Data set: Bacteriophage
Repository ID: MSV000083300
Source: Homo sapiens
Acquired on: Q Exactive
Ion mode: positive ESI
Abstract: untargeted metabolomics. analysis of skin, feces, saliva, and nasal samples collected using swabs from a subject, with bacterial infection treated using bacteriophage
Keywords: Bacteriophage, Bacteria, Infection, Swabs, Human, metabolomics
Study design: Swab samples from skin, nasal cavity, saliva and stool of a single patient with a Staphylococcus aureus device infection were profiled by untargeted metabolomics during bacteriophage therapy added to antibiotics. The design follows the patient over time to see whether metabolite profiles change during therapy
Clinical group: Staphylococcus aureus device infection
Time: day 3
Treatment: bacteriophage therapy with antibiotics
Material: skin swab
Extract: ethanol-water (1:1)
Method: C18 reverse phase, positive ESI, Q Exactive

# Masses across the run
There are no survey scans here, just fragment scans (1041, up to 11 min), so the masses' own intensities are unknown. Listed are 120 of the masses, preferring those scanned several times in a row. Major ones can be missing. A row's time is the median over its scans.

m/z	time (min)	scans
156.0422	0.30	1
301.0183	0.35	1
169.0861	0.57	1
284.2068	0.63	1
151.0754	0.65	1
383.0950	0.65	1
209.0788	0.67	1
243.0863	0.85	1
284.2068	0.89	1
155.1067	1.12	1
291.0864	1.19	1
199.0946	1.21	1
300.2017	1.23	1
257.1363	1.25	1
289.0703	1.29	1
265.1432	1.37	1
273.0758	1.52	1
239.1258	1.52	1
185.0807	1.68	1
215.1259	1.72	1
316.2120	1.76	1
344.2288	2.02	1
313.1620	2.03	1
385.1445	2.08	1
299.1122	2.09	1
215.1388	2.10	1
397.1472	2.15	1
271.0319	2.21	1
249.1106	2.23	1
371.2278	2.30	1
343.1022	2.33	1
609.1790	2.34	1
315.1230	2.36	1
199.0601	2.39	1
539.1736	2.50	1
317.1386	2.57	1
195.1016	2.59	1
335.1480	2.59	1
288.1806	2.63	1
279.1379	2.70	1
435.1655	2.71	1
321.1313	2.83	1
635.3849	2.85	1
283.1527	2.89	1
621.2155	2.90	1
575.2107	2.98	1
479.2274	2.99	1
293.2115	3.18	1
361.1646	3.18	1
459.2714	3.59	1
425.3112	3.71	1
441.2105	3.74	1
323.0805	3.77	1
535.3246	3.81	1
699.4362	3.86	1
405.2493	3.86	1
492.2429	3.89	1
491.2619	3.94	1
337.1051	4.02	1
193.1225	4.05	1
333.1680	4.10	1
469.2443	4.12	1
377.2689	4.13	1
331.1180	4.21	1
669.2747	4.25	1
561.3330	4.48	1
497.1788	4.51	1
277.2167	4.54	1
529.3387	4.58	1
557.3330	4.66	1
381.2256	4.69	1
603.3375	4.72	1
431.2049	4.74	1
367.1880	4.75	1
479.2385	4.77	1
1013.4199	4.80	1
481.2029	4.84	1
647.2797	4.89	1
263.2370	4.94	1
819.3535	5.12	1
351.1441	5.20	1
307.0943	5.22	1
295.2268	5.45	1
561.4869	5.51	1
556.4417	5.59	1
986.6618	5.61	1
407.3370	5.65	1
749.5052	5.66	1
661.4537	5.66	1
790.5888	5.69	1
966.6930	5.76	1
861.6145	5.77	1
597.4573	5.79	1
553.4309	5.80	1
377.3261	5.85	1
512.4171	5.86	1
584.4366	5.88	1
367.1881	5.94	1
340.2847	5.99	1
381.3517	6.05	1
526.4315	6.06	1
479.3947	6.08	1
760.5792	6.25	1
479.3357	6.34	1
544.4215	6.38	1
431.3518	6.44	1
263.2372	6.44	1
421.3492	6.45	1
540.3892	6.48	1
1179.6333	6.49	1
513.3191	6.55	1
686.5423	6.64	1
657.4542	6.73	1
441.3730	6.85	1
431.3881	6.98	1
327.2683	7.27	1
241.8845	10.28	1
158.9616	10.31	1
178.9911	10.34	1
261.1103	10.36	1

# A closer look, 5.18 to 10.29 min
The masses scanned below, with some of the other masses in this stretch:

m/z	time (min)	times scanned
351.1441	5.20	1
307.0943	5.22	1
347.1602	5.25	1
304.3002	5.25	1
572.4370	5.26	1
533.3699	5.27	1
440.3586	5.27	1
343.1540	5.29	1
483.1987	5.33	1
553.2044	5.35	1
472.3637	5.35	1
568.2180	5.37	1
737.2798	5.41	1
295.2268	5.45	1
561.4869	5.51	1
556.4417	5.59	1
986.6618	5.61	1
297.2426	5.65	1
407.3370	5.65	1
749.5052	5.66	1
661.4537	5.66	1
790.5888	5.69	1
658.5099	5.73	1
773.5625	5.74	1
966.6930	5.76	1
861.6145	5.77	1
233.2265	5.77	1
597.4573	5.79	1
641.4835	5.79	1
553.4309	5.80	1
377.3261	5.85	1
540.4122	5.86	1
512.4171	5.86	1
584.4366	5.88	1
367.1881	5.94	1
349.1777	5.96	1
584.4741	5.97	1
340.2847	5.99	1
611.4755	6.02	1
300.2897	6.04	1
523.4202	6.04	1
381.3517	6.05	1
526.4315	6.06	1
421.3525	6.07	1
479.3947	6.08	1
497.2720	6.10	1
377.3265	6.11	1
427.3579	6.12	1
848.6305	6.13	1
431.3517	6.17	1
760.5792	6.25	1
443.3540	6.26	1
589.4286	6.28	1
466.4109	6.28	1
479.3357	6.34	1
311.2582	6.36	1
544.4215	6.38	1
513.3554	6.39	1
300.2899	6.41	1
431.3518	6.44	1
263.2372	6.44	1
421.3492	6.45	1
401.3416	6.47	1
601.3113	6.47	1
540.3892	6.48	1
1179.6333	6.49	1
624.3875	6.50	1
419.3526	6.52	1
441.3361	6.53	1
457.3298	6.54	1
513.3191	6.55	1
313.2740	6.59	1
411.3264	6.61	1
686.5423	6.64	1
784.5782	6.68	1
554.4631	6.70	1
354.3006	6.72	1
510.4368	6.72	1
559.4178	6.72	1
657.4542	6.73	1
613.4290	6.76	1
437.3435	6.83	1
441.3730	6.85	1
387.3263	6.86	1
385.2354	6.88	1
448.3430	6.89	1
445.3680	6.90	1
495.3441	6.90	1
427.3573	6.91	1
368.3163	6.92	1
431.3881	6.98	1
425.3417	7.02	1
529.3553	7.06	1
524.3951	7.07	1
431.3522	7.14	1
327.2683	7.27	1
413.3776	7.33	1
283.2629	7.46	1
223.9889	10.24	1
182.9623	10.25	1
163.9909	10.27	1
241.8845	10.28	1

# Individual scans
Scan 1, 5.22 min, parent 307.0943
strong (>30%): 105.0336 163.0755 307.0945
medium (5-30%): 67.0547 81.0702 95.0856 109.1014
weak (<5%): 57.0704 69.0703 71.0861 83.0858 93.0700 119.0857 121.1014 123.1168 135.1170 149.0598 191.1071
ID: C17H16NaO4+; most likely C17H16O4 as [M+Na]+. No structure assigned. (p = 0.90).
Ranked candidates for C17H16O4 [M+Na]+:
- CC(COC(=O)c1ccccc1)OC(=O)c1ccccc1 (0.47)
- 3-benzoyloxypropyl benzoate, O=C(OCCCOC(=O)c1ccccc1)c1ccccc1 (0.14)
- not listed (0.39)
Fragment ions:
- 67.0547 = C5H7+
- 81.0702 = C6H9+
- 95.0856 = C7H11+
- 105.0336 = C7H5O+
- 121.1014 = C9H13+
- 149.0598 = C9H9O2+
- 163.0755 = C10H11O2+
- 307.0945 = C17H16NaO4+ precursor

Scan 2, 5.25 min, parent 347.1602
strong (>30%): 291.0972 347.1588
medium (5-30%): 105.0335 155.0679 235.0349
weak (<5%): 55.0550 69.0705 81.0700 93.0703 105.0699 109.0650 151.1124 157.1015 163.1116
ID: C14H29NaO6P+; most likely C14H29O6P as [M+Na]+. No structure assigned. (p = 0.95).
Ranked candidates for C14H29O6P [M+Na]+:
- CCCCOC(=O)COP(=O)(OCCCC)OCCCC (in silico) (0.17)
- not listed (0.83)
Fragment ions:
- 55.0550 = C4H7+
- 69.0705 = C5H9+
- 81.0700 = C6H9+
- 93.0703 = C7H9+
- 105.0335 = C7H5O+
- 105.0699 = C8H9+
- 109.0650 = C7H9O+
- 151.1124 = C10H15O+
- 155.0679 = C6H12NaO3+
- 157.1015 = C12H13+
- 163.1116 = C11H15O+
- 235.0349 = C6H13NaO6P+
- 291.0972 = C10H21NaO6P+
- 347.1588 = C14H29NaO6P+ precursor

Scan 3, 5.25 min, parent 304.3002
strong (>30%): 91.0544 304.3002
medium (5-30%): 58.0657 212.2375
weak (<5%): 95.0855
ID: The ion is C21H38N+. (p = 1.00).
Fragment ions:
- 58.0657 = C3H8N+
- 91.0544 = C7H7+
- 212.2375 = C14H30N+
- 304.3002 = C21H38N+ precursor

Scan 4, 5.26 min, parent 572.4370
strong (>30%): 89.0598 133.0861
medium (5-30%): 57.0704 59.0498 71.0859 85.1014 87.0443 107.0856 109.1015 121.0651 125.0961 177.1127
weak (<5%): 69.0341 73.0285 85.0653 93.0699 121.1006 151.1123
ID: C28H62NO10+; most likely C28H58O10 as [M+NH4]+. No structure assigned. (p = 0.94).
Ranked candidates for C28H58O10 [M+NH4]+:
- CCCCCCCCCCOCCOCCOCCOCCOCCOCCOCCOCCOCCO (0.53)
- CC(C)CCCCCCCOCCOCCOCCOCCOCCOCCOCCOCCOCCO (0.04)
- not listed (0.43)
Fragment ions:
- 57.0704 = C4H9+
- 59.0498 = C3H7O+
- 69.0341 = C4H5O+
- 71.0859 = C5H11+
- 73.0285 = C3H5O2+
- 85.0653 = C5H9O+
- 85.1014 = C6H13+
- 87.0443 = C4H7O2+
- 89.0598 = C4H9O2+
- 93.0699 = C7H9+
- 107.0856 = C8H11+
- 109.1015 = C8H13+
- 121.0651 = C8H9O+
- 121.1006 = C9H13+
- 125.0961 = C8H13O+
- 133.0861 = C6H13O3+
- 151.1123 = C10H15O+
- 177.1127 = C8H17O4+

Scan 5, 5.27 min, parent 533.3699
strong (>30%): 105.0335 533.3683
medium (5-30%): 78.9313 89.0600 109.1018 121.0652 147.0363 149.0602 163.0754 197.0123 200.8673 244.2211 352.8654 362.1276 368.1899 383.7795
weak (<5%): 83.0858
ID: Tentative formulas, best first: C28H53O9+ 0.09. Fragments with one fitting formula: 121.0652 C8H9O+, 89.0600 C4H9O2+, 83.0858 C6H11+. Often a marker: 89.0600 (polyethylene glycol unit); isomers are possible.

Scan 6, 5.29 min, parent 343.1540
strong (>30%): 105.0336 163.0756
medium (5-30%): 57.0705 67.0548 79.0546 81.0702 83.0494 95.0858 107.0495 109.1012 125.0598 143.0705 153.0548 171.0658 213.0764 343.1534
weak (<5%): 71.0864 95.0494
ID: The ion is C20H23O5+. (p = 0.99).
Fragment ions:
- 57.0705 = C4H9+
- 67.0548 = C5H7+
- 71.0864 = C5H11+
- 79.0546 = C6H7+
- 81.0702 = C6H9+
- 83.0494 = C5H7O+
- 95.0494 = C6H7O+
- 95.0858 = C7H11+
- 105.0336 = C7H5O+
- 107.0495 = C7H7O+
- 109.1012 = C8H13+
- 125.0598 = C7H9O2+
- 143.0705 = C7H11O3+
- 153.0548 = C8H9O3+
- 163.0756 = C10H11O2+
- 171.0658 = C8H11O4+
- 213.0764 = C10H13O5+
- 343.1534 = C20H23O5+ precursor

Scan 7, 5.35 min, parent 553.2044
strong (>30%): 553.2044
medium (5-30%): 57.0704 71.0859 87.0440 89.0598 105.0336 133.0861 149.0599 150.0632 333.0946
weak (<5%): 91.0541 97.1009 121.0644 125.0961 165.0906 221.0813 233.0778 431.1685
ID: C28H34NaO10+; most likely C28H34O10 as [M+Na]+. No structure assigned. This ion alone may not settle the call. (p = 0.90).
Fragment ions:
- 57.0704 = C4H9+
- 71.0859 = C5H11+
- 87.0440 = C4H7O2+
- 89.0598 = C4H9O2+
- 91.0541 = C7H7+
- 97.1009 = C7H13+
- 105.0336 = C7H5O+
- 121.0644 = C8H9O+
- 125.0961 = C8H13O+
- 133.0861 = C6H13O3+
- 149.0599 = C9H9O2+
- 165.0906 = C10H13O2+
- 221.0813 = C12H13O4+
- 233.0778 = C11H14NaO4+
- 333.0946 = C15H18NaO7+
- 431.1685 = C21H28NaO8+
- 553.2044 = C28H34NaO10+ precursor

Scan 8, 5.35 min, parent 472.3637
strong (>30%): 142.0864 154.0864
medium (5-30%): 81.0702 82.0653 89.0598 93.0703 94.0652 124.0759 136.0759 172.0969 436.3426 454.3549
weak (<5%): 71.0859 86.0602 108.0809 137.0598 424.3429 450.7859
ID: Tentatively the lipid Cer 26:2;O5 (C26H49NO6, [M+H]+). (p = 0.57).
Fragment ions:
- 71.0859 = C5H11+
- 81.0702 = C6H9+
- 82.0653 = C5H8N+
- 86.0602 = C4H8NO+
- 93.0703 = C7H9+
- 94.0652 = C6H8N+
- 108.0809 = C7H10N+
- 124.0759 = C7H10NO+
- 136.0759 = C8H10NO+
- 142.0864 = C7H12NO2+
- 154.0864 = C8H12NO2+
- 172.0969 = C8H14NO3+
- 424.3429 = C25H46NO4+
- 436.3426 = C26H46NO4+

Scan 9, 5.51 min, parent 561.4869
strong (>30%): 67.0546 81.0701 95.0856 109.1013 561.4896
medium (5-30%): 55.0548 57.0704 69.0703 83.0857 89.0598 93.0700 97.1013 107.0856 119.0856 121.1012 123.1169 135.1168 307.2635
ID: The ion is C36H65O4+. (p = 1.00).
Fragment ions:
- 55.0548 = C4H7+
- 57.0704 = C4H9+
- 67.0546 = C5H7+
- 69.0703 = C5H9+
- 81.0701 = C6H9+
- 83.0857 = C6H11+
- 93.0700 = C7H9+
- 95.0856 = C7H11+
- 97.1013 = C7H13+
- 107.0856 = C8H11+
- 109.1013 = C8H13+
- 119.0856 = C9H11+
- 121.1012 = C9H13+
- 123.1169 = C9H15+
- 135.1168 = C10H15+
- 307.2635 = C20H35O2+
- 561.4896 = C36H65O4+ precursor

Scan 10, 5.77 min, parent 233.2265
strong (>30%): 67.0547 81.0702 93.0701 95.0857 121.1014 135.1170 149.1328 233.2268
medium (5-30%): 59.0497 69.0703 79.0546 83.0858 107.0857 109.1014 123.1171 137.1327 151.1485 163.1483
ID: The ion is C17H29+. (p = 1.00).
Fragment ions:
- 67.0547 = C5H7+
- 69.0703 = C5H9+
- 79.0546 = C6H7+
- 81.0702 = C6H9+
- 83.0858 = C6H11+
- 93.0701 = C7H9+
- 95.0857 = C7H11+
- 107.0857 = C8H11+
- 109.1014 = C8H13+
- 121.1014 = C9H13+
- 123.1171 = C9H15+
- 135.1170 = C10H15+
- 137.1327 = C10H17+
- 149.1328 = C11H17+
- 151.1485 = C11H19+
- 163.1483 = C12H19+
- 233.2268 = C17H29+ precursor

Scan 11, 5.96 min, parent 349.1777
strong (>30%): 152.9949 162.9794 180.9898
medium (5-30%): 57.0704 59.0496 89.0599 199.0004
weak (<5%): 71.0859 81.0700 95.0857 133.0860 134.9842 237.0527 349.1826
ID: The ion is C16H30O6P+. This ion alone may not settle the call. (p = 0.91).
Fragment ions:
- 57.0704 = C4H9+
- 59.0496 = C3H7O+
- 89.0599 = C4H9O2+
- 134.9842 = C3H4O4P+
- 152.9949 = C3H6O5P+
- 162.9794 = C4H4O5P+
- 180.9898 = C4H6O6P+

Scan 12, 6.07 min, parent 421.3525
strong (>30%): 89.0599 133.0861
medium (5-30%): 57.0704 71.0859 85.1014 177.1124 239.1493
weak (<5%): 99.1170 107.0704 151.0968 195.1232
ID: C23H49O6+; most likely C23H48O6 as [M+H]+. No structure assigned. (p = 0.98).
Ranked candidates for C23H48O6 [M+H]+:
- 2-[2-[2-[2-(2-tridecoxyethoxy)ethoxy]ethoxy]ethoxy]ethanol, CCCCCCCCCCCCCOCCOCCOCCOCCOCCO (0.48)
- not listed (0.52)
Fragment ions:
- 57.0704 = C4H9+
- 71.0859 = C5H11+
- 85.1014 = C6H13+
- 239.1493 = C10H23O6+

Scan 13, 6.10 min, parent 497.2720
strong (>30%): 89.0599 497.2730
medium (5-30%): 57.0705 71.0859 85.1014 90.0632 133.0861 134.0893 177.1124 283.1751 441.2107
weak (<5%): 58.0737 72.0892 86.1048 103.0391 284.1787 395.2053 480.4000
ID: C24H42NaO9+; most likely C24H42O9 as [M+Na]+. No structure assigned. (p = 0.92).
Fragment ions:
- 57.0705 = C4H9+
- 71.0859 = C5H11+
- 85.1014 = C6H13+
- 89.0599 = C4H9O2+
- 103.0391 = C4H7O3+
- 133.0861 = C6H13O3+
- 177.1124 = C8H17O4+
- 283.1751 = C12H27O7+
- 395.2053 = C19H32NaO7+
- 441.2107 = C20H34NaO9+
- 497.2730 = C24H42NaO9+ precursor

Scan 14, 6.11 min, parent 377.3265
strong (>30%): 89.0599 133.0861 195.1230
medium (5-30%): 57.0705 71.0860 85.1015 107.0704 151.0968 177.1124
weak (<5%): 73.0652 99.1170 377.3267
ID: The ion is C21H45O5+. (p = 1.00).
Fragment ions:
- 57.0705 = C4H9+
- 71.0860 = C5H11+
- 85.1015 = C6H13+
- 107.0704 = C4H11O3+
- 151.0968 = C6H15O4+
- 195.1230 = C8H19O5+
- 377.3267 = C21H45O5+ precursor

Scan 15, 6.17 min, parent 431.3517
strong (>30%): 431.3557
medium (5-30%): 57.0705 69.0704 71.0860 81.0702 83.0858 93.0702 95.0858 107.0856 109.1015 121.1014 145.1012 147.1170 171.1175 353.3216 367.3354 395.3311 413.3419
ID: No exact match. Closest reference: 7alpha-Hydroxycholesterol, CC(C)CCCC(C)C1CCC2C3C(O)C=C4CC(O)CCC4(C)C3CCC12C ([M+H-H2O]+ 385.3465), shifted by +46.0055 (+CH2O2). That gives C28H47O3+. Treat the relationship as a lead only.
Fragment ions:
- 57.0705 = C4H9+
- 69.0704 = C5H9+
- 71.0860 = C5H11+
- 81.0702 = C6H9+
- 83.0858 = C6H11+
- 93.0702 = C7H9+
- 95.0858 = C7H11+
- 107.0856 = C8H11+
- 109.1015 = C8H13+
- 121.1014 = C9H13+
- 145.1012 = C11H13+
- 147.1170 = C11H15+
- 171.1175 = C13H15+
- 367.3354 = C27H43+
- 413.3419 = C28H45O2+
- 431.3557 = C28H47O3+ precursor

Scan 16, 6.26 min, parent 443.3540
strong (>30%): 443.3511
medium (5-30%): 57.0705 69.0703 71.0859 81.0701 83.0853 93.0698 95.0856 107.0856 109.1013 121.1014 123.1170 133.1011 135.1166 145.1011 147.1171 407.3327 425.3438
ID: Level 3: related to the [M+H-H2O]+ ion of cholestan-6-oxo-3,5-diol (LMST01010126), CC(C)CCCC(C)C1CCC2C3CC(=O)C4(O)CC(O)CCC4(C)C3CCC12C, with +C2H2O (+42.0106 Da). Ion formula C29H47O3+. The link is tentative.
Fragment ions:
- 57.0705 = C4H9+
- 69.0703 = C5H9+
- 71.0859 = C5H11+
- 81.0701 = C6H9+
- 83.0853 = C6H11+
- 93.0698 = C7H9+
- 95.0856 = C7H11+
- 107.0856 = C8H11+
- 109.1013 = C8H13+
- 121.1014 = C9H13+
- 123.1170 = C9H15+
- 133.1011 = C10H13+
- 135.1166 = C10H15+
- 145.1011 = C11H13+
- 147.1171 = C11H15+
- 443.3511 = C29H47O3+ precursor

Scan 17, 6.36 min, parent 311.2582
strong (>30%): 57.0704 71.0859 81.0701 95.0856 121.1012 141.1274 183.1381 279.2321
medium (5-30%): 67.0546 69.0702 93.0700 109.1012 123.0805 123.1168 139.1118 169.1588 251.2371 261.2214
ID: The ion is C19H35O3+. May be an in-source fragment. (p = 1.00).
Fragment ions:
- 57.0704 = C4H9+
- 67.0546 = C5H7+
- 69.0702 = C5H9+
- 71.0859 = C5H11+
- 81.0701 = C6H9+
- 93.0700 = C7H9+
- 95.0856 = C7H11+
- 109.1012 = C8H13+
- 121.1012 = C9H13+
- 123.0805 = C8H11O+
- 123.1168 = C9H15+
- 139.1118 = C9H15O+
- 141.1274 = C9H17O+
- 169.1588 = C11H21O+
- 183.1381 = C11H19O2+
- 251.2371 = C17H31O+
- 261.2214 = C18H29O+
- 279.2321 = C18H31O2+

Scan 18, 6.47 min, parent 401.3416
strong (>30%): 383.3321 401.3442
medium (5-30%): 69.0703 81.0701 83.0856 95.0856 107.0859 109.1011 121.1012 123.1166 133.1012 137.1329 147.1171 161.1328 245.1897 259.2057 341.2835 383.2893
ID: C27H45O2+; most likely C27H44O2 as [M+H]+. No structure assigned. (p = 0.85).
Ranked candidates for C27H44O2 [M+H]+:
- Calcidiol, C=C1CCC(O)CC1=CC=C1CCCC2(C)C1CCC2C(C)CCCC(C)(C)O (0.46)
- cholesta-5,7-dien-3beta,25-diol, CC(CCCC(C)(C)O)C1CCC2C3=CC=C4CC(O)CCC4(C)C3CCC21C (0.09)
- 25-epoxycholesterol, CC(CCC1OC1(C)C)C1CCC2C3CC=C4CC(O)CCC4(C)C3CCC12C (0.06)
- CCC1(O)CCC2C(=CCC3C2CCC2(C)C(C(C)CCC4(O)CC4)CCC32)C1 (0.05)
- CC(=O)C1(C)CCC2C(C)(CCC3(C)C4CC(C)(C)CCC4(C)CCC23C)C1=O (0.04)
- not listed (0.30)
Fragment ions:
- 69.0703 = C5H9+
- 81.0701 = C6H9+
- 83.0856 = C6H11+
- 95.0856 = C7H11+
- 107.0859 = C8H11+
- 109.1011 = C8H13+
- 121.1012 = C9H13+
- 123.1166 = C9H15+
- 133.1012 = C10H13+
- 137.1329 = C10H17+
- 147.1171 = C11H15+
- 161.1328 = C12H17+
- 245.1897 = C17H25O+
- 259.2057 = C18H27O+
- 341.2835 = C24H37O+
- 383.3321 = C27H43O+
- 401.3442 = C27H45O2+ precursor

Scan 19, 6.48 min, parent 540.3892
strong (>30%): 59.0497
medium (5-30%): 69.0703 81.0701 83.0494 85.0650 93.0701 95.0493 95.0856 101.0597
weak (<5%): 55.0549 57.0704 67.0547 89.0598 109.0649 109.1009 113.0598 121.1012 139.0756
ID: Ion formula probably C30H54NO7+. This spectrum alone may not be enough to confirm it. (p = 0.67).
Fragment ions:
- 55.0549 = C4H7+
- 59.0497 = C3H7O+
- 67.0547 = C5H7+
- 69.0703 = C5H9+
- 81.0701 = C6H9+
- 83.0494 = C5H7O+
- 85.0650 = C5H9O+
- 93.0701 = C7H9+
- 95.0493 = C6H7O+
- 95.0856 = C7H11+
- 101.0597 = C5H9O2+

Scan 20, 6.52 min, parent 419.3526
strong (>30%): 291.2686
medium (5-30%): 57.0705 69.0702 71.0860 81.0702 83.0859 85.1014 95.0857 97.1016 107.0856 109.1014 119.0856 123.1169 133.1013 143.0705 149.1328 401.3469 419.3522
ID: The ion is C27H47O3+. (p = 1.00).
Fragment ions:
- 57.0705 = C4H9+
- 69.0702 = C5H9+
- 71.0860 = C5H11+
- 81.0702 = C6H9+
- 83.0859 = C6H11+
- 85.1014 = C6H13+
- 95.0857 = C7H11+
- 97.1016 = C7H13+
- 107.0856 = C8H11+
- 109.1014 = C8H13+
- 119.0856 = C9H11+
- 123.1169 = C9H15+
- 133.1013 = C10H13+
- 143.0705 = C7H11O3+
- 149.1328 = C11H17+
- 291.2686 = C20H35O+
- 419.3522 = C27H47O3+ precursor

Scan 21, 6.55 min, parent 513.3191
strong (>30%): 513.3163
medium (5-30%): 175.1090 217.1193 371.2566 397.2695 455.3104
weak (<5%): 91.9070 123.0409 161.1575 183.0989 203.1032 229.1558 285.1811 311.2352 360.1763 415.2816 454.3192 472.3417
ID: Ion formula probably C29H46NaO6+.

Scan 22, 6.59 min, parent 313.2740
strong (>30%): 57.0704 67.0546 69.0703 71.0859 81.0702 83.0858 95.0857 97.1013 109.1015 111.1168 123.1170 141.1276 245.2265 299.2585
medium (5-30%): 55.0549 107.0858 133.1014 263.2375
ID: The ion is C19H37O3+. (p = 1.00).
Fragment ions:
- 55.0549 = C4H7+
- 57.0704 = C4H9+
- 67.0546 = C5H7+
- 69.0703 = C5H9+
- 71.0859 = C5H11+
- 81.0702 = C6H9+
- 83.0858 = C6H11+
- 95.0857 = C7H11+
- 97.1013 = C7H13+
- 107.0858 = C8H11+
- 109.1015 = C8H13+
- 111.1168 = C8H15+
- 123.1170 = C9H15+
- 133.1014 = C10H13+
- 141.1276 = C9H17O+
- 245.2265 = C18H29+
- 263.2375 = C18H31O+
- 299.2585 = C18H35O3+

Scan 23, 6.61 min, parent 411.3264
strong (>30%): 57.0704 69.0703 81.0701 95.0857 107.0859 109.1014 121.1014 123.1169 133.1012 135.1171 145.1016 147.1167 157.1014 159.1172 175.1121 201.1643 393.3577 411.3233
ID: The ion is C28H43O2+. (p = 0.98). Class: Steroids and steroid derivatives.
Fragment ions:
- 57.0704 = C4H9+
- 69.0703 = C5H9+
- 81.0701 = C6H9+
- 95.0857 = C7H11+
- 107.0859 = C8H11+
- 109.1014 = C8H13+
- 121.1014 = C9H13+
- 123.1169 = C9H15+
- 133.1012 = C10H13+
- 135.1171 = C10H15+
- 145.1016 = C11H13+
- 147.1167 = C11H15+
- 157.1014 = C12H13+
- 159.1172 = C12H15+
- 175.1121 = C12H15O+
- 201.1643 = C15H21+
- 411.3233 = C28H43O2+ precursor

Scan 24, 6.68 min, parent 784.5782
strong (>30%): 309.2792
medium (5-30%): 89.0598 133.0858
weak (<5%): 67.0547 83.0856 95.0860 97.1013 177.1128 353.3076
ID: C40H82NO13+; most likely C40H78O13 as [M+NH4]+. No structure assigned. (p = 0.97).
Ranked candidates for C40H78O13 [M+NH4]+:
- CCCCCCCCC=CCCCCCCCC(=O)OCCOCCOCCOCCOCCOCCOCCOCCOCCOCCOCCO (in silico) (0.20)
- not listed (0.80)
Fragment ions:
- 89.0598 = C4H9O2+
- 133.0858 = C6H13O3+
- 309.2792 = C20H37O2+

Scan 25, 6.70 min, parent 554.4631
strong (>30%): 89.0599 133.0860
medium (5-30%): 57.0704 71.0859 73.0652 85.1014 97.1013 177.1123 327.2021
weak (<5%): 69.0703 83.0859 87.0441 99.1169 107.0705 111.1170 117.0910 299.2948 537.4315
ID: Tentatively CCCCCCCCCCCCCCCOCCOCCOCCOCCOCCOCCOCCO or a related isomer (C29H60O8, [M+NH4]+). (p = 0.65).
Fragment ions:
- 57.0704 = C4H9+
- 71.0859 = C5H11+
- 73.0652 = C4H9O+
- 85.1014 = C6H13+
- 87.0441 = C4H7O2+
- 97.1013 = C7H13+
- 327.2021 = C14H31O8+

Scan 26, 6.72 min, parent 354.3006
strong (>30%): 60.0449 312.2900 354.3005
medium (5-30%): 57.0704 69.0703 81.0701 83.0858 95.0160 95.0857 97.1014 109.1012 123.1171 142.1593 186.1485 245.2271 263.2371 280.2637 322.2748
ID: The ion is C21H40NO3+. (p = 1.00).
Fragment ions:
- 57.0704 = C4H9+
- 60.0449 = C2H6NO+
- 69.0703 = C5H9+
- 81.0701 = C6H9+
- 83.0858 = C6H11+
- 95.0857 = C7H11+
- 97.1014 = C7H13+
- 109.1012 = C8H13+
- 123.1171 = C9H15+
- 142.1593 = C9H20N+
- 186.1485 = C10H20NO2+
- 245.2271 = C18H29+
- 263.2371 = C18H31O+
- 280.2637 = C18H34NO+
- 312.2900 = C19H38NO2+
- 322.2748 = C20H36NO2+
- 354.3005 = C21H40NO3+ precursor

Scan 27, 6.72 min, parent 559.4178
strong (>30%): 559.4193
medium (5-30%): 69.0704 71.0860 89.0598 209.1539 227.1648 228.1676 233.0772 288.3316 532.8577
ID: Comes out with scan 25, and the two masses fit one molecule, C29H60O8, as [M+NH4]+ there and [M+Na]+ here. That would make the ion C29H60NaO8+.
Fragment ions:
- 69.0704 = C5H9+
- 71.0860 = C5H11+
- 209.1539 = C13H21O2+
- 227.1648 = C13H23O3+
- 559.4193 = C29H60NaO8+ precursor

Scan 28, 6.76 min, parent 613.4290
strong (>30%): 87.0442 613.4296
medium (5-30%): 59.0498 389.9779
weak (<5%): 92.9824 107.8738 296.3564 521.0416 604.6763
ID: C32H62NaO9+; most likely C32H62O9 as [M+Na]+. No structure assigned. (p = 0.91). Class: Fatty Acyls. This ion alone may not settle the call.
Fragment ions:
- 59.0498 = C3H7O+
- 87.0442 = C4H7O2+
- 613.4296 = C32H62NaO9+ precursor

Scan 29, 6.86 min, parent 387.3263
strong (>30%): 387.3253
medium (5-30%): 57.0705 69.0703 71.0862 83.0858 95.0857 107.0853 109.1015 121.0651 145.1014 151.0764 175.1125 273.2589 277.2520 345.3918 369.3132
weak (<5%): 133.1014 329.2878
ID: The ion is C26H43O2+. (p = 0.97).
Fragment ions:
- 57.0705 = C4H9+
- 69.0703 = C5H9+
- 71.0862 = C5H11+
- 83.0858 = C6H11+
- 95.0857 = C7H11+
- 107.0853 = C8H11+
- 109.1015 = C8H13+
- 121.0651 = C8H9O+
- 133.1014 = C10H13+
- 145.1014 = C11H13+
- 151.0764 = C9H11O2+
- 175.1125 = C12H15O+
- 273.2589 = C20H33+
- 277.2520 = C19H33O+
- 387.3253 = C26H43O2+ precursor

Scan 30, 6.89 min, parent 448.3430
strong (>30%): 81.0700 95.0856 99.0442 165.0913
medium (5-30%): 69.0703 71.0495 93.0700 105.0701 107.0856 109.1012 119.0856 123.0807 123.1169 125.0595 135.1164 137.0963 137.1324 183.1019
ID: Ion formula probably C27H46NO4+. (p = 0.80).
Fragment ions:
- 69.0703 = C5H9+
- 71.0495 = C4H7O+
- 81.0700 = C6H9+
- 93.0700 = C7H9+
- 95.0856 = C7H11+
- 99.0442 = C5H7O2+
- 105.0701 = C8H9+
- 107.0856 = C8H11+
- 109.1012 = C8H13+
- 119.0856 = C9H11+
- 123.0807 = C8H11O+
- 123.1169 = C9H15+
- 125.0595 = C7H9O2+
- 135.1164 = C10H15+
- 137.0963 = C9H13O+
- 137.1324 = C10H17+
- 165.0913 = C10H13O2+
- 183.1019 = C10H15O3+

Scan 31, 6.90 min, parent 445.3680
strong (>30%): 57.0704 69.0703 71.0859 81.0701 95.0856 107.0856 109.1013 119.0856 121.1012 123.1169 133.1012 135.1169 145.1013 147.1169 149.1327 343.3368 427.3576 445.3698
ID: The ion is C29H49O3+. (p = 1.00).
Fragment ions:
- 57.0704 = C4H9+
- 69.0703 = C5H9+
- 71.0859 = C5H11+
- 81.0701 = C6H9+
- 95.0856 = C7H11+
- 107.0856 = C8H11+
- 109.1013 = C8H13+
- 119.0856 = C9H11+
- 121.1012 = C9H13+
- 123.1169 = C9H15+
- 133.1012 = C10H13+
- 135.1169 = C10H15+
- 145.1013 = C11H13+
- 147.1169 = C11H15+
- 149.1327 = C11H17+
- 343.3368 = C25H43+
- 427.3576 = C29H47O2+
- 445.3698 = C29H49O3+ precursor

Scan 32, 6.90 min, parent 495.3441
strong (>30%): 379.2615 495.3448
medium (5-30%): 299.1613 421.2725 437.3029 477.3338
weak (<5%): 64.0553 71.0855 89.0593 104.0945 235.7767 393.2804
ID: C30H48NaO4+; most likely C30H48O4 as [M+Na]+. No structure assigned. A better scan would help confirm this. (p = 0.80).
Ranked candidates for C30H48O4 [M+Na]+:
- 27-Hydroxyisomangiferolic acid, CC(CCC=C(CO)C(=O)O)C1CCC2(C)C3CCC4C(C)(C)C(O)CCC45CC35CCC12C (0.10)
- CC(=CCCC(C)=CCCC1C(C)(O)CCC2C(C)(C)C(=O)CCC12C)CCC=C(C)C(=O)O (0.06)
- 3,22-Dihydroxycycloart-24-en-26-oic acid, CC(=CCC(O)C(C)C1CCC2(C)C3CCC4C(C)(C)C(O)CCC45CC35CCC12C)C(=O)O (0.03)
- not listed (0.81)
Fragment ions:
- 71.0855 = C5H11+
- 299.1613 = C17H24NaO3+
- 379.2615 = C24H36NaO2+
- 393.2804 = C27H37O2+
- 421.2725 = C26H38NaO3+
- 437.3029 = C27H42NaO3+
- 477.3338 = C30H46NaO3+
- 495.3448 = C30H48NaO4+ precursor

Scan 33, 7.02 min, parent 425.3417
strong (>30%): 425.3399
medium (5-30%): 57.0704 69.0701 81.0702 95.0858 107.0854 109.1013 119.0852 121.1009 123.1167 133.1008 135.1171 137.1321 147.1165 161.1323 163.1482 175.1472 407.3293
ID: The ion is C29H45O2+. (p = 0.99).
Fragment ions:
- 57.0704 = C4H9+
- 69.0701 = C5H9+
- 81.0702 = C6H9+
- 95.0858 = C7H11+
- 107.0854 = C8H11+
- 109.1013 = C8H13+
- 119.0852 = C9H11+
- 121.1009 = C9H13+
- 123.1167 = C9H15+
- 133.1008 = C10H13+
- 135.1171 = C10H15+
- 137.1321 = C10H17+
- 147.1165 = C11H15+
- 161.1323 = C12H17+
- 163.1482 = C12H19+
- 425.3399 = C29H45O2+ precursor

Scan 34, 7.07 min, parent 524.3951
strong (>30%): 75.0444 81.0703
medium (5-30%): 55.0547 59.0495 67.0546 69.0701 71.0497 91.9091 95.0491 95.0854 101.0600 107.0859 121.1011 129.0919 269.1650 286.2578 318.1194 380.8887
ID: The ion is best explained as C30H54NO6+.
Fragment ions:
- 55.0547 = C4H7+
- 59.0495 = C3H7O+
- 67.0546 = C5H7+
- 69.0701 = C5H9+
- 71.0497 = C4H7O+
- 75.0444 = C3H7O2+
- 81.0703 = C6H9+
- 95.0491 = C6H7O+
- 95.0854 = C7H11+
- 101.0600 = C5H9O2+
- 107.0859 = C8H11+
- 121.1011 = C9H13+
- 129.0919 = C7H13O2+

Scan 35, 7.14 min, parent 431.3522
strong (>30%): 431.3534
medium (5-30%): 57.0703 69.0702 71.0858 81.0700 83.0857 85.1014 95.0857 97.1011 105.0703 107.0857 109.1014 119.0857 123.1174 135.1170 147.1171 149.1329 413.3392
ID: The ion is C28H47O3+. (p = 0.99).
Fragment ions:
- 57.0703 = C4H9+
- 69.0702 = C5H9+
- 71.0858 = C5H11+
- 81.0700 = C6H9+
- 83.0857 = C6H11+
- 85.1014 = C6H13+
- 95.0857 = C7H11+
- 97.1011 = C7H13+
- 105.0703 = C8H9+
- 107.0857 = C8H11+
- 109.1014 = C8H13+
- 119.0857 = C9H11+
- 123.1174 = C9H15+
- 135.1170 = C10H15+
- 147.1171 = C11H15+
- 149.1329 = C11H17+
- 431.3534 = C28H47O3+ precursor

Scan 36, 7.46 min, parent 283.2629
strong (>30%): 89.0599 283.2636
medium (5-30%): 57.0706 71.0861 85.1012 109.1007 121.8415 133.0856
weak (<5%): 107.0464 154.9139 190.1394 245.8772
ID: Ion formula probably C18H35O2+. (p = 0.80).
Fragment ions:
- 57.0706 = C4H9+
- 71.0861 = C5H11+
- 85.1012 = C6H13+
- 109.1007 = C8H13+
- 283.2636 = C18H35O2+ precursor

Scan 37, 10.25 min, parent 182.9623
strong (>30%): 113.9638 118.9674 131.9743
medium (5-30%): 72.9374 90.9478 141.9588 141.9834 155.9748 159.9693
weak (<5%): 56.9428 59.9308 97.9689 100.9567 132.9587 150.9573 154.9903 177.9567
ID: Reads as inorganic or metal-containing ion. (p = 0.80)

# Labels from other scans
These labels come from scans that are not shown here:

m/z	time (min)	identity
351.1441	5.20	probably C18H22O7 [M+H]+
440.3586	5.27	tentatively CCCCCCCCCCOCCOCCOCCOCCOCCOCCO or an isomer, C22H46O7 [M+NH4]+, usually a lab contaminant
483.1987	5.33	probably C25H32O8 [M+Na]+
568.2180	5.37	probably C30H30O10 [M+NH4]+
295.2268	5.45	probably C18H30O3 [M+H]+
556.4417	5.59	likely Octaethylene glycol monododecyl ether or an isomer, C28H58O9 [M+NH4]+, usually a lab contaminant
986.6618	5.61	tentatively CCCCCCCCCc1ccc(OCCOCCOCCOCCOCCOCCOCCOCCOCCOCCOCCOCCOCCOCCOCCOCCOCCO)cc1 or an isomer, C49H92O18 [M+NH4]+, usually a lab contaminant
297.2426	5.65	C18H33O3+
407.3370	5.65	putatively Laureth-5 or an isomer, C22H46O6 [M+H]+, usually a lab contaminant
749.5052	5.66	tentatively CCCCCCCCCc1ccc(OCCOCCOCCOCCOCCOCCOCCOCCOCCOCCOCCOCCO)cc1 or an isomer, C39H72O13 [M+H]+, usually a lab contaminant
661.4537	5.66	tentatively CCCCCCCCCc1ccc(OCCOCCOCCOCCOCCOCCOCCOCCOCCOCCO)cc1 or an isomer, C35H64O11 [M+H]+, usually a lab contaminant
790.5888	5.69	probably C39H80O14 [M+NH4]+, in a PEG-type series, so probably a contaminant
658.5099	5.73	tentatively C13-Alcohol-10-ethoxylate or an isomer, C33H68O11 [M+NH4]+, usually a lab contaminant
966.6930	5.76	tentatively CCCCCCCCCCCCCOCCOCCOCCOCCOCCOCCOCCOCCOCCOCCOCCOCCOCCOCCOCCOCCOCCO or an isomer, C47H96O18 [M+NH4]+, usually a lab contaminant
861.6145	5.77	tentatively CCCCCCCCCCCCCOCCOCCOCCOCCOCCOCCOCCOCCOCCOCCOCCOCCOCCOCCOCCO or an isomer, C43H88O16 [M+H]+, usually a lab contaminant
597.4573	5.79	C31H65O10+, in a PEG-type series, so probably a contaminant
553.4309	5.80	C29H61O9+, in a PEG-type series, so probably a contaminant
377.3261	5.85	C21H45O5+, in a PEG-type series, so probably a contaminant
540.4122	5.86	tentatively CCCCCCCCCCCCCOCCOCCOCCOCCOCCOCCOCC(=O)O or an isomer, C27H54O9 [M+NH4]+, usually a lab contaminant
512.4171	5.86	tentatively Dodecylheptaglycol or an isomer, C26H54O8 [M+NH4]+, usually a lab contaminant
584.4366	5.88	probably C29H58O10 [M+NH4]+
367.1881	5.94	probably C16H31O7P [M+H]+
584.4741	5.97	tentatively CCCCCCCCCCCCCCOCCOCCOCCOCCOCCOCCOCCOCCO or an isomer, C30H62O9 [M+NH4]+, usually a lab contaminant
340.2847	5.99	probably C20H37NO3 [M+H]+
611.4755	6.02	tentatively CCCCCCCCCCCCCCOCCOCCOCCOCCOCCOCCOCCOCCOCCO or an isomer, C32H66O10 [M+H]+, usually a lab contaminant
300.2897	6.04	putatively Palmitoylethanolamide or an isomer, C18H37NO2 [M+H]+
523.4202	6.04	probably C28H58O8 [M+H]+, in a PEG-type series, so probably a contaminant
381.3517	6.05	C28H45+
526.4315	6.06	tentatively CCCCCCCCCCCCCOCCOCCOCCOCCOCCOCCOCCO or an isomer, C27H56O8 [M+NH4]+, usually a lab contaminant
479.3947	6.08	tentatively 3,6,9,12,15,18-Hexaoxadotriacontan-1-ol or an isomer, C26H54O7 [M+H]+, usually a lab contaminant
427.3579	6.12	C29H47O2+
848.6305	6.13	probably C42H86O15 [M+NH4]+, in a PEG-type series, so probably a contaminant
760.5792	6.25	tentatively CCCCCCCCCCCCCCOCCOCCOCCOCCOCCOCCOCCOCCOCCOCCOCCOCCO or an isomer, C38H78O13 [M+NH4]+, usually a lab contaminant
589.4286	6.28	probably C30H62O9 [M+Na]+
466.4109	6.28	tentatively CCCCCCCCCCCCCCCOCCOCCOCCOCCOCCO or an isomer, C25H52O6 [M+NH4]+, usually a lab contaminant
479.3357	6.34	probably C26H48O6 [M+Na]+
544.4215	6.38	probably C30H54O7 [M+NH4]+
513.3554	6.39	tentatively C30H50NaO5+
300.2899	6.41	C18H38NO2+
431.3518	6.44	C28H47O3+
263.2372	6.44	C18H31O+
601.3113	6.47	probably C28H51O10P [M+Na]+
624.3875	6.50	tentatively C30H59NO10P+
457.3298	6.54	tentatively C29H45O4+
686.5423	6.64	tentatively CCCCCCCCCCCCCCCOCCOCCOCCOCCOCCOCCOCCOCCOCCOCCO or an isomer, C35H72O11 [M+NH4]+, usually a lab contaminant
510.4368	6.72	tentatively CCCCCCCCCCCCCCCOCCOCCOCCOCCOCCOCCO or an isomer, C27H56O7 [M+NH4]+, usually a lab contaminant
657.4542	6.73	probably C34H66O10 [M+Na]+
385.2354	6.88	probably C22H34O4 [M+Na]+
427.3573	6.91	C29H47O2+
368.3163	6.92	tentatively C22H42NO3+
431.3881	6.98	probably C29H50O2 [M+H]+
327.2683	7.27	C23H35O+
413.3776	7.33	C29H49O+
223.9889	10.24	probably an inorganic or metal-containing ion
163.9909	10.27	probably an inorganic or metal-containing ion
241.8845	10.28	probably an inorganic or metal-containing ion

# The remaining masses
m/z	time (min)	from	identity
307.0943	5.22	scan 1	probably C17H16O4 [M+Na]+
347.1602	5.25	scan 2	probably C14H29O6P [M+Na]+
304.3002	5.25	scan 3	C21H38N+
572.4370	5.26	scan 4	probably C28H58O10 [M+NH4]+
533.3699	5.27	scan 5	unknown
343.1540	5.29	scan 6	C20H23O5+
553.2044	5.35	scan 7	probably C28H34O10 [M+Na]+
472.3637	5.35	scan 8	tentatively Cer 26:2;O5, C26H49NO6 [M+H]+
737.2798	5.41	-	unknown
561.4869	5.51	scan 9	C36H65O4+
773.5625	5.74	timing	probably [M+H]+ of the molecule that gives 790.5888 (C39H80O14), in a PEG-type series, so probably a contaminant
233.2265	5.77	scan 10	C17H29+
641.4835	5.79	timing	probably [M+H]+ of the molecule that gives 658.5099 (tentatively C13-Alcohol-10-ethoxylate or an isomer), usually a lab contaminant
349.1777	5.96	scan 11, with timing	probably [M+H-H2O]+ of the molecule that gives 367.1881 (C16H31O7P)
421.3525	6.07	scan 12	probably C23H48O6 [M+H]+, in a PEG-type series, so probably a contaminant
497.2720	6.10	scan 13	probably C24H42O9 [M+Na]+
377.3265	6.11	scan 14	C21H45O5+, in a PEG-type series, so probably a contaminant
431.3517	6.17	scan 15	C28H47O3+
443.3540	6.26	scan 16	C29H47O3+
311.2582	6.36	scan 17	C19H35O3+
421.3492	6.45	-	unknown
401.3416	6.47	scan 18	probably C27H44O2 [M+H]+
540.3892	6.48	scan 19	tentatively C30H54NO7+
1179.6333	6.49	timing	probably [2M+Na]+ of the molecule that gives 601.3113 (C28H51O10P)
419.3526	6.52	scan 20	C27H47O3+
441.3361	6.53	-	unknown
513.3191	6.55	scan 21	tentatively C29H46NaO6+
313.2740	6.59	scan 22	C19H37O3+
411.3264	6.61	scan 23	C28H43O2+
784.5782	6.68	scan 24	probably C40H78O13 [M+NH4]+
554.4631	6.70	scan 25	tentatively CCCCCCCCCCCCCCCOCCOCCOCCOCCOCCOCCOCCO or an isomer, C29H60O8 [M+NH4]+, usually a lab contaminant
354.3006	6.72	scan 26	C21H40NO3+
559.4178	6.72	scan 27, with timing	probably [M+Na]+ of the molecule that gives 554.4631 (tentatively CCCCCCCCCCCCCCCOCCOCCOCCOCCOCCOCCOCCO or an isomer), usually a lab contaminant
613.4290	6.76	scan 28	probably C32H62O9 [M+Na]+
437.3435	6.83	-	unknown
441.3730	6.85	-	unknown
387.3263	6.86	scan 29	C26H43O2+
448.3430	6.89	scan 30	tentatively C27H46NO4+
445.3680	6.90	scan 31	C29H49O3+
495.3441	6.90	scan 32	probably C30H48O4 [M+Na]+
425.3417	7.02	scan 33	C29H45O2+
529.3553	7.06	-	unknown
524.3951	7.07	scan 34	C30H54NO6+
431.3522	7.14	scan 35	C28H47O3+
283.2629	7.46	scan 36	tentatively C18H35O2+
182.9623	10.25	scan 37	probably an inorganic or metal-containing ion

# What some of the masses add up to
- At 5.69 min, 2 masses probably come from one molecule, C39H80O14, in a PEG-type series, so probably a contaminant: 790.5888 [M+NH4]+ and 773.5625 [M+H]+.
- At 5.73 min, 2 masses probably come from one molecule, tentatively C13-Alcohol-10-ethoxylate or an isomer (C33H68O11), usually a lab contaminant: 658.5099 [M+NH4]+ and 641.4835 [M+H]+.
- At 5.94 min, 2 masses probably come from one molecule, C16H31O7P: 367.1881 [M+H]+ and 349.1777 [M+H-H2O]+.
- At 6.47 min, 2 masses probably come from one molecule, C28H51O10P: 601.3113 [M+Na]+ and 1179.6333 [2M+Na]+.
- At 6.70 min, 2 masses probably come from one molecule, tentatively CCCCCCCCCCCCCCCOCCOCCOCCOCCOCCOCCOCCO or an isomer (C29H60O8), usually a lab contaminant: 554.4631 [M+NH4]+ and 559.4178 [M+Na]+.